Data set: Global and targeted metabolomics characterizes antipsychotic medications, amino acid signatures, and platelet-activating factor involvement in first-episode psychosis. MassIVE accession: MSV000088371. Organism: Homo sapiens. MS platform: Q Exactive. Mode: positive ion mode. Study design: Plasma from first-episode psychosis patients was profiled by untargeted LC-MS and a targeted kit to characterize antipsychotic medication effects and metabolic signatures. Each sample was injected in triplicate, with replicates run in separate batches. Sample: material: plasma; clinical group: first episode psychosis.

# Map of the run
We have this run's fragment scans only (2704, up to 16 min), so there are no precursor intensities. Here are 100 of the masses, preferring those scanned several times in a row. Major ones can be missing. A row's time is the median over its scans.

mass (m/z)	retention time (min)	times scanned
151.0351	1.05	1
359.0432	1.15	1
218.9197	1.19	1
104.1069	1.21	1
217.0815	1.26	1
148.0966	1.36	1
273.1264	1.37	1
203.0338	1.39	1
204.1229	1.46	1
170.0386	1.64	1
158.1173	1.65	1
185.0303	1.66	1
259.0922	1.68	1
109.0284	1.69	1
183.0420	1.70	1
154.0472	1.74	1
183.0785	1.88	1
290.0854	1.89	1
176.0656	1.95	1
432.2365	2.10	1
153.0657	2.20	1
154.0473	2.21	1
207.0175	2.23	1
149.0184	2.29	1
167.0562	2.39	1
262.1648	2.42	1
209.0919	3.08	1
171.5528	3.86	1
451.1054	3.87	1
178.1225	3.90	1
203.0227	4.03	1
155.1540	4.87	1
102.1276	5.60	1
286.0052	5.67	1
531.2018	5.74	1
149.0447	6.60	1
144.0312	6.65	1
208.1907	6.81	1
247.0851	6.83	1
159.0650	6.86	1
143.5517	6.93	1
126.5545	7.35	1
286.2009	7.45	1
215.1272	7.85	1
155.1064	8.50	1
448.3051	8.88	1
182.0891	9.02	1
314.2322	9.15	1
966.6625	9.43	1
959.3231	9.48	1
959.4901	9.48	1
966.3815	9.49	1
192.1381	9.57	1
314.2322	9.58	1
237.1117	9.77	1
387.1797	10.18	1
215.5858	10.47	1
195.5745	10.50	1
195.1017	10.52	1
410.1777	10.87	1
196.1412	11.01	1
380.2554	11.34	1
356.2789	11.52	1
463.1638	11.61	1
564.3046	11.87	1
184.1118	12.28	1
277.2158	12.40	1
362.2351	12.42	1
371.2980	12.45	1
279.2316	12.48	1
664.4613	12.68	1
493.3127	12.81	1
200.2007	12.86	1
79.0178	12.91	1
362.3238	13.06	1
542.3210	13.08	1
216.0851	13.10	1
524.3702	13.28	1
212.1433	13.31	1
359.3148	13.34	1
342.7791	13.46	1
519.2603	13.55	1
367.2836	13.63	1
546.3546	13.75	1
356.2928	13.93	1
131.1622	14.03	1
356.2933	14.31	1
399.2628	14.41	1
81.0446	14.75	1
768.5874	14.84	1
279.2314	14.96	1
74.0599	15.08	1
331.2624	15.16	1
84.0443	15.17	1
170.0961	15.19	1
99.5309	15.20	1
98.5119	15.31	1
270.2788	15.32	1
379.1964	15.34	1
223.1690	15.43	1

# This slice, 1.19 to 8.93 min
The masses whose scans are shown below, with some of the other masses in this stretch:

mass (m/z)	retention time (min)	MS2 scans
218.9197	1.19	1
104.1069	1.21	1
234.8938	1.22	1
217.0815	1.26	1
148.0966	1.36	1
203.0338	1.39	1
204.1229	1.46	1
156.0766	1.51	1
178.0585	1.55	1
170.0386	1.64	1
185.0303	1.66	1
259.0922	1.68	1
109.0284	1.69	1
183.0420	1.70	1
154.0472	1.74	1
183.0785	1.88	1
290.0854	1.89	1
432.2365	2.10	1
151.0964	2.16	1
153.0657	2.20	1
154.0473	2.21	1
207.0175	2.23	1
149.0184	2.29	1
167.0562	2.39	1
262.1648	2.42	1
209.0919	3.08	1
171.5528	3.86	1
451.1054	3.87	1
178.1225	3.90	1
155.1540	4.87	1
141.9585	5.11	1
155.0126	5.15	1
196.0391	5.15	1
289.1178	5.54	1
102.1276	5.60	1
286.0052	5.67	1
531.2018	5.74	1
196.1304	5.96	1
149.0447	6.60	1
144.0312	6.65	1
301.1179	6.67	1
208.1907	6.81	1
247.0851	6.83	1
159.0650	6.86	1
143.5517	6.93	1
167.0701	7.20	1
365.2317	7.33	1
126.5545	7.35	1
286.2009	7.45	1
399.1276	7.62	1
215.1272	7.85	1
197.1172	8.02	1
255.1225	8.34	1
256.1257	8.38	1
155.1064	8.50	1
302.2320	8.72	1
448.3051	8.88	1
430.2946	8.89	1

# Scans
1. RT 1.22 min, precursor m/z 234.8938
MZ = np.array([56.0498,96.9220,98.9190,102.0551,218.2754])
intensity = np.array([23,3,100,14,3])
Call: No annotation.

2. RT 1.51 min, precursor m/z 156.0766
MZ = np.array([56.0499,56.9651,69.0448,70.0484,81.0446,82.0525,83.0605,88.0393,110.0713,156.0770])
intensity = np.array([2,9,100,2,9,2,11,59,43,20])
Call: Neutral formula C6H9N3O2 ([M+H]+); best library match 3-(1-Pyrazolyl)-alanine, SMILES NC(Cn1cccn1)C(=O)O. Belongs to Organic acids and derivatives / Carboxylic acids and derivatives.
Peak assignments:
156.0770 C6H10N3O2+ (precursor)
110.0713 C5H8N3+ (loss of CH2O2)
88.0393 C3H6NO2+ (loss of C3H4N2)
83.0605 C4H7N2+ (*Cn1cccn1)
81.0446 C4H5N2+ (*Cn1cccn1)
69.0448 C3H5N2+ (loss of C3H5NO2)

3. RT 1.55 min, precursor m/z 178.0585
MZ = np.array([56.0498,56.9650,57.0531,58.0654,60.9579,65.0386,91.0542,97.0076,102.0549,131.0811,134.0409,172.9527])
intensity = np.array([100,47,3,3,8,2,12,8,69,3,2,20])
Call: Elutes with scan 2, and together they fit one molecule, C6H9N3O2, as [M+H]+ there and [M+Na]+ here. [M+Na]+ of C6H9N3O2, probably 3-(1-Pyrazolyl)-alanine, NC(Cn1cccn1)C(=O)O. (p = 0.74). Likely class: Carboxylic acids and derivatives. This ion alone may not settle the call.
Peak assignments:
102.0549 C4H8NO2+ (loss of C2HN2Na)
56.0498 C3H6N+

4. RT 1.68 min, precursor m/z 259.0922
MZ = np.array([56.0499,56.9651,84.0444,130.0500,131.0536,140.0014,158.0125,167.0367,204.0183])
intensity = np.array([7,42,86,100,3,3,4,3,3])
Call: Ion formula C10H15N2O6+; adduct and structure open. (p = 1.00). Likely class: Carboxylic acids and derivatives.
Peak assignments:
130.0500 C5H8NO3+
84.0444 C4H6NO+
56.0499 C3H6N+

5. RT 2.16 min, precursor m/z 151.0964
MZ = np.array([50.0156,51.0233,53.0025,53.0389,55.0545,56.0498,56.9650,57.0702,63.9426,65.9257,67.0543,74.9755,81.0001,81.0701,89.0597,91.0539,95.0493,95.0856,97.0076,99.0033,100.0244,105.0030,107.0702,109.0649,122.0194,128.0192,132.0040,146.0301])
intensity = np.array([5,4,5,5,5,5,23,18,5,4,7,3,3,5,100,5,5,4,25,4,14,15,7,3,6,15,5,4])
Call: Likely formula C6H14O4 ([M+H]+, ion C6H15O4+). (p = 0.90). Likely class: Organooxygen compounds.
Peak assignments:
107.0702 C4H11O3+ (loss of C2H4O)
89.0597 C4H9O2+ (loss of C2H6O2)
67.0543 C5H7+
57.0702 C4H9+ (loss of C2H6O4)
55.0545 C4H7+
53.0389 C4H5+
53.0025 C3HO+
51.0233 C4H3+
Candidates for C6H14O4 [M+H]+, with the chance of each:
Triethylene glycol, OCCOCCOCCO, p=47%
something else, p=53%

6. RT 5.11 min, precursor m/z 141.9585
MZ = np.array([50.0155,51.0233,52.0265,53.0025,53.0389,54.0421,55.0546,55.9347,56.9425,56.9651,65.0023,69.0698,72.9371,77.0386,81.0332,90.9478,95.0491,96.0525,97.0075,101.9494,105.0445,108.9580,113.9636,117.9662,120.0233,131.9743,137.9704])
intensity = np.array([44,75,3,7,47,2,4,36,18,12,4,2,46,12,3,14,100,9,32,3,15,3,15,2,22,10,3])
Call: Probably not a sample metabolite as such: iron adduct ion, FeC3H4NO2+. (p = 0.97)

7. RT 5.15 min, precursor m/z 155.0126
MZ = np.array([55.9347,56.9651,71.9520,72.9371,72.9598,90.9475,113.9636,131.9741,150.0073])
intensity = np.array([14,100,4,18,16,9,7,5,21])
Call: Likely inorganic or metal-containing ion. (p = 0.80)

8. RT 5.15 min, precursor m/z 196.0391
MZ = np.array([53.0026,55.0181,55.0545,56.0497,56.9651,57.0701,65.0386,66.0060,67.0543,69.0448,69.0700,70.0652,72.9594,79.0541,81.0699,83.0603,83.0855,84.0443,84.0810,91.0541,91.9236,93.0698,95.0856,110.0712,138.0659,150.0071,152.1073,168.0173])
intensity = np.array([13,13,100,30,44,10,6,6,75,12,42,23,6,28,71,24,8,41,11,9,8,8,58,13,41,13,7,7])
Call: Small ions: 84.0810 C5H10N+, 70.0652 C4H8N+, 69.0448 C3H5N2+, 57.0701 C4H9+, 56.0497 C3H6N+, 55.0545 C4H7+, 55.0181 C3H3O+. Often a marker: 70.0652 (proline immonium); isomers are possible.

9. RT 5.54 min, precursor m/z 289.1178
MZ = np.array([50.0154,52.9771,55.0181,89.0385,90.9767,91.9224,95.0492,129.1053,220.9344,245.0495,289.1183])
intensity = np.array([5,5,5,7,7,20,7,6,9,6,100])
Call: Small ions: 95.0492 C6H7O+, 89.0385 C7H5+, 55.0181 C3H3O+.

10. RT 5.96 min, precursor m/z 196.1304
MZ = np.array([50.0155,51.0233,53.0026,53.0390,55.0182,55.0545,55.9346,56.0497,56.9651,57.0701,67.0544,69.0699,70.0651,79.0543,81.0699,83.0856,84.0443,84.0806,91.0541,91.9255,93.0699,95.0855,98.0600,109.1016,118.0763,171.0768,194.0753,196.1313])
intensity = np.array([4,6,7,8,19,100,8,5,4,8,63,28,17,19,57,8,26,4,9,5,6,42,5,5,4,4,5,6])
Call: Ion formula C9H19NNaO2+; adduct and structure open. This ion alone may not settle the call. (p = 0.95).
Peak assignments:
196.1313 C9H19NNaO2+ (precursor)
109.1016 C8H13+
98.0600 C5H8NO+
95.0855 C7H11+
93.0699 C7H9+
91.0541 C7H7+
84.0806 C5H10N+
84.0443 C4H6NO+
83.0856 C6H11+
81.0699 C6H9+
79.0543 C6H7+
70.0651 C4H8N+
69.0699 C5H9+
67.0544 C5H7+
57.0701 C4H9+
56.0497 C3H6N+
55.0545 C4H7+
55.0182 C3H3O+
53.0390 C4H5+
53.0026 C3HO+
51.0233 C4H3+

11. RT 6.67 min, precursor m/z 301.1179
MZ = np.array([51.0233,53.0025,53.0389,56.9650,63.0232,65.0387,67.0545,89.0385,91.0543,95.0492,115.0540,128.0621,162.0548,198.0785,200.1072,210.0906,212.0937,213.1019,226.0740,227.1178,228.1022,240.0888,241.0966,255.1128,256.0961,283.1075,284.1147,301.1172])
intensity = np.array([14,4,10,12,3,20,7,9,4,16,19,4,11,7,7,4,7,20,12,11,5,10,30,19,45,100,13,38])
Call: Likely formula C16H16N2O4 ([M+H]+, ion C16H17N2O4+). (p = 0.76).
Peak assignments:
301.1172 C16H17N2O4+ (precursor)
284.1147 C16H16N2O3+•
283.1075 C16H15N2O3+ (loss of H2O)
256.0961 C15H14NO3+ (loss of CH3NO)
255.1128 C15H15N2O2+ (loss of CH2O2)
241.0966 C14H13N2O2+ (loss of C2H4O2)
240.0888 C14H12N2O2+•
228.1022 C14H14NO2+ (loss of C2H3NO2)
227.1178 C14H15N2O+ (loss of C2H2O3)
226.0740 C13H10N2O2+•
213.1019 C13H13N2O+ (loss of C3H4O3)
200.1072 C13H14NO+
162.0548 C9H8NO2+
115.0540 C9H7+
95.0492 C6H7O+
89.0385 C7H5+
67.0545 C5H7+
65.0387 C5H5+
53.0389 C4H5+
51.0233 C4H3+

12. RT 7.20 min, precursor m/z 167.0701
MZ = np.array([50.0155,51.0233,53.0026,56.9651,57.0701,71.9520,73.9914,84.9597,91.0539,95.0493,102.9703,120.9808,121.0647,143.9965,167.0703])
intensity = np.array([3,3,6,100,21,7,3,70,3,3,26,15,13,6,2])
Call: Likely formula C9H10O3 ([M+H]+, ion C9H11O3+). Much of the strong signal is not assigned to this ion.

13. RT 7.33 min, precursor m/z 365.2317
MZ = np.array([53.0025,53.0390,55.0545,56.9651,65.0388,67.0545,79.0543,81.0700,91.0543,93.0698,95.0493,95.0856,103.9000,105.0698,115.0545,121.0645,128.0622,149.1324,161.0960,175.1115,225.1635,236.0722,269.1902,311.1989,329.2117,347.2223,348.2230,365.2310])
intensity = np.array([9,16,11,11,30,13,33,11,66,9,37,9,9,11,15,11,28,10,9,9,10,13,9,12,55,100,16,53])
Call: Ion formula C21H33O5+; adduct and structure open. (p = 1.00).
Peak assignments:
365.2310 C21H33O5+ (precursor)
347.2223 C21H31O4+ (loss of H2O)
329.2117 C21H29O3+ (loss of 2 H2O)
269.1902 C19H25O+
175.1115 C12H15O+
161.0960 C11H13O+
149.1324 C11H17+
128.0622 C10H8+•
121.0645 C8H9O+
115.0545 C9H7+
105.0698 C8H9+
95.0856 C7H11+
95.0493 C6H7O+
93.0698 C7H9+
91.0543 C7H7+
81.0700 C6H9+
79.0543 C6H7+
67.0545 C5H7+
65.0388 C5H5+
55.0545 C4H7+
53.0390 C4H5+
53.0025 C3HO+

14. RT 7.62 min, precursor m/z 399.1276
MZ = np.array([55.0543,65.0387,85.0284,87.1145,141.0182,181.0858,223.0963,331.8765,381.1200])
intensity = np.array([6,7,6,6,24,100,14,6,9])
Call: Ion formula C18H23O10+; adduct and structure open. (p = 0.98).
Peak assignments:
223.0963 C12H15O4+
181.0858 C10H13O3+
141.0182 C6H5O4+
85.0284 C4H5O2+
65.0387 C5H5+
55.0543 C4H7+

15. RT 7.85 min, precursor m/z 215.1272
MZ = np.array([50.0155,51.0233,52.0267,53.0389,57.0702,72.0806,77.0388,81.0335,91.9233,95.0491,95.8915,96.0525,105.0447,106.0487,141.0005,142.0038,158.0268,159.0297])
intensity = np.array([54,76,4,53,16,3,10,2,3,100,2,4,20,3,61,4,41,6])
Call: Likely formula C11H18O4 ([M+H]+, ion C11H19O4+). (p = 0.78).
Peak assignments:
95.0491 C6H7O+
77.0388 C6H5+
57.0702 C4H9+
53.0389 C4H5+
51.0233 C4H3+
50.0155 C4H2+•

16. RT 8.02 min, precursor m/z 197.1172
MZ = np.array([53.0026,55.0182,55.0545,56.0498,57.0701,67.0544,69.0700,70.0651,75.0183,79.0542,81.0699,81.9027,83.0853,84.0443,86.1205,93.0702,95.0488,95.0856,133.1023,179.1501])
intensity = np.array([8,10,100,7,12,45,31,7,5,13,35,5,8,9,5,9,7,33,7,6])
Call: Ion formula C11H17O3+; adduct and structure open. (p = 1.00).
Peak assignments:
95.0856 C7H11+
95.0488 C6H7O+
93.0702 C7H9+
83.0853 C6H11+
81.0699 C6H9+
79.0542 C6H7+
69.0700 C5H9+
67.0544 C5H7+
57.0701 C4H9+
55.0545 C4H7+
55.0182 C3H3O+
53.0026 C3HO+

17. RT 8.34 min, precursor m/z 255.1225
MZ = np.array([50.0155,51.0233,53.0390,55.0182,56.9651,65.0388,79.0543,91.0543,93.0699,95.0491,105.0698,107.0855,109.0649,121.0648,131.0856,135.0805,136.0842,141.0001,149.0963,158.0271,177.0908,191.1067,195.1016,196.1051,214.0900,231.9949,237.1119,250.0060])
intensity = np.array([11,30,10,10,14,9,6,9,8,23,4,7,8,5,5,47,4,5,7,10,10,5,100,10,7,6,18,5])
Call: Likely formula C13H18O5 ([M+H]+, ion C13H19O5+). (p = 0.96).
Peak assignments:
237.1119 C13H17O4+ (loss of H2O)
195.1016 C11H15O3+ (loss of C2H4O2)
191.1067 C12H15O2+ (loss of CH2O2 + H2O)
177.0908 C11H13O2+ (loss of C2H6O3)
149.0963 C10H13O+
135.0805 C9H11O+
131.0856 C10H11+
121.0648 C8H9O+
109.0649 C7H9O+
107.0855 C8H11+
95.0491 C6H7O+
93.0699 C7H9+
91.0543 C7H7+
79.0543 C6H7+
65.0388 C5H5+
55.0182 C3H3O+
53.0390 C4H5+
51.0233 C4H3+
50.0155 C4H2+•
Candidates for C13H18O5 [M+H]+, with the chance of each:
3,4-dimethyl-5-carboxyethyl-2-furanbutanoic acid, Cc1c(CCCC(=O)O)oc(CCC(=O)O)c1C, p=47%
4-methyl-5-carboxyethyl-2-furanpentanoic acid, Cc1cc(CCCCC(=O)O)oc1CCC(=O)O, p=13%
something else, p=40%

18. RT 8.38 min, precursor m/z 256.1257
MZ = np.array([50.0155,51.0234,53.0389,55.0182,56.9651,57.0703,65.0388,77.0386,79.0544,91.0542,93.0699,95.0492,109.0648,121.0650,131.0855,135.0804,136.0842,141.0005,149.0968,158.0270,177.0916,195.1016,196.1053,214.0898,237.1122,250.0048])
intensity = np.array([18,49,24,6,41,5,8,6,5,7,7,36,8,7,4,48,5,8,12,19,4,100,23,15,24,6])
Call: Likely formula C13H18O5 ([M+H]+, ion C13H19O5+). The selected precursor is its M+1 isotope peak. (p = 0.85)

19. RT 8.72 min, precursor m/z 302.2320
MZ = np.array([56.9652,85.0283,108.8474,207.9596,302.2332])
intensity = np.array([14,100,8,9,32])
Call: Ion formula C16H32NO4+; adduct and structure open. (p = 0.92). Likely class: Fatty Acyls.
Peak assignments:
302.2332 C16H32NO4+ (precursor)
85.0283 C4H5O2+

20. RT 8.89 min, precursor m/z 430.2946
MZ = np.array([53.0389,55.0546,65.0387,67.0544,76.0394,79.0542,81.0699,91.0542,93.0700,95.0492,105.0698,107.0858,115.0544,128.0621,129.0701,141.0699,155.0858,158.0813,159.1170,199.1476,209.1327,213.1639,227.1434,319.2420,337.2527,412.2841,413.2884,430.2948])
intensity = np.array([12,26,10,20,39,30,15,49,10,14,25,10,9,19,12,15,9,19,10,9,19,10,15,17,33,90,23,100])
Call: Ion formula C26H40NO4+; adduct and structure open. (p = 1.00). Likely class: Steroids and steroid derivatives.
Peak assignments:
430.2948 C26H40NO4+ (precursor)
412.2841 C26H38NO3+ (loss of H2O)
337.2527 C24H33O+ (loss of C2H7NO3)
319.2420 C24H31+
227.1434 C16H19O+
213.1639 C16H21+
209.1327 C16H17+
199.1476 C15H19+
159.1170 C12H15+
158.0813 C7H12NO3+
155.0858 C12H11+
141.0699 C11H9+
129.0701 C10H9+
128.0621 C10H8+•
115.0544 C9H7+
107.0858 C8H11+
105.0698 C8H9+
95.0492 C6H7O+
93.0700 C7H9+
91.0542 C7H7+
81.0699 C6H9+
79.0542 C6H7+
76.0394 C2H6NO2+
67.0544 C5H7+
65.0387 C5H5+
55.0546 C4H7+
53.0389 C4H5+

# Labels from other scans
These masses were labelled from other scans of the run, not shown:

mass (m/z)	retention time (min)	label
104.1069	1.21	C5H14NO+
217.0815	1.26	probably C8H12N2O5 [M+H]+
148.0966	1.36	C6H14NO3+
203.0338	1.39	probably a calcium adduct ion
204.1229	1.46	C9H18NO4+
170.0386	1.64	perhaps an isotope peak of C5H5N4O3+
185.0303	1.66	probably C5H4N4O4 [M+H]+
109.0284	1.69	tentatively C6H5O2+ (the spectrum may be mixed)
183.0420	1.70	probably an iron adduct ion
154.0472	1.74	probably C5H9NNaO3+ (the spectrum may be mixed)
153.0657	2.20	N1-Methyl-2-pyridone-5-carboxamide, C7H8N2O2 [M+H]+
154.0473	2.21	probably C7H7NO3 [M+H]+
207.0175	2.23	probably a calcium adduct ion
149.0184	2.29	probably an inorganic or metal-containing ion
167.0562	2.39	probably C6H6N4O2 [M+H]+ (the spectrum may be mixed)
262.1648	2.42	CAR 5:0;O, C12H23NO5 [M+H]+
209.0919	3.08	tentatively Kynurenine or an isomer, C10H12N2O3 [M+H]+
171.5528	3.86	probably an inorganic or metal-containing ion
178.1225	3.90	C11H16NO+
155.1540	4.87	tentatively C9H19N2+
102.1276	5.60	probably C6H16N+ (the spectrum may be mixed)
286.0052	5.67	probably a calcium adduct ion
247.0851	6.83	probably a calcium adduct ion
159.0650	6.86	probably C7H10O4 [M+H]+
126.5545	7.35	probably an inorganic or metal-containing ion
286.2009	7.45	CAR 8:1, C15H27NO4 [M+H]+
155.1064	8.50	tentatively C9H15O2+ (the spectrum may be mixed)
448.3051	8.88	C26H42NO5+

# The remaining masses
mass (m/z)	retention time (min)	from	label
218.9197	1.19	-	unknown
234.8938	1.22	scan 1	unknown
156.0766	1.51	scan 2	putatively 3-(1-Pyrazolyl)-alanine, C6H9N3O2 [M+H]+
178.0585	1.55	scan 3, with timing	probably [M+Na]+ of the molecule that gives 156.0766 (putatively 3-(1-Pyrazolyl)-alanine)
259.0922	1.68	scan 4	C10H15N2O6+
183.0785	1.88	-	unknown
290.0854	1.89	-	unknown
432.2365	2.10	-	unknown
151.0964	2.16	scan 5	probably C6H14O4 [M+H]+
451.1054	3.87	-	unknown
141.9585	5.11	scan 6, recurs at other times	probably an iron adduct ion (perhaps background, or a peak's tail)
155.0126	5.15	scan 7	probably an inorganic or metal-containing ion
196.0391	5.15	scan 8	unknown
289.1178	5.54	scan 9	unknown
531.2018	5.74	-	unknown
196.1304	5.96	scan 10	probably C9H19NNaO2+
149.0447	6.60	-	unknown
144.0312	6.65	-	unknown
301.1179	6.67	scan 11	probably C16H16N2O4 [M+H]+
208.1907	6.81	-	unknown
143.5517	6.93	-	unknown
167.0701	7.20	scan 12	probably C9H10O3 [M+H]+ (the spectrum may be mixed)
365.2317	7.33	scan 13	C21H33O5+
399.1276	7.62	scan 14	C18H23O10+
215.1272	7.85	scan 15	probably C11H18O4 [M+H]+
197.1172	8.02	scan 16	C11H17O3+
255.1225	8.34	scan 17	probably C13H18O5 [M+H]+
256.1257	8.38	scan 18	perhaps an isotope peak of C13H19O5+
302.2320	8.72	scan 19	C16H32NO4+
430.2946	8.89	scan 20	C26H40NO4+

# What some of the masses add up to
- At 1.51 min, 2 masses probably come from one molecule, putatively 3-(1-Pyrazolyl)-alanine (C6H9N3O2): 156.0766 [M+H]+ and 178.0585 [M+Na]+.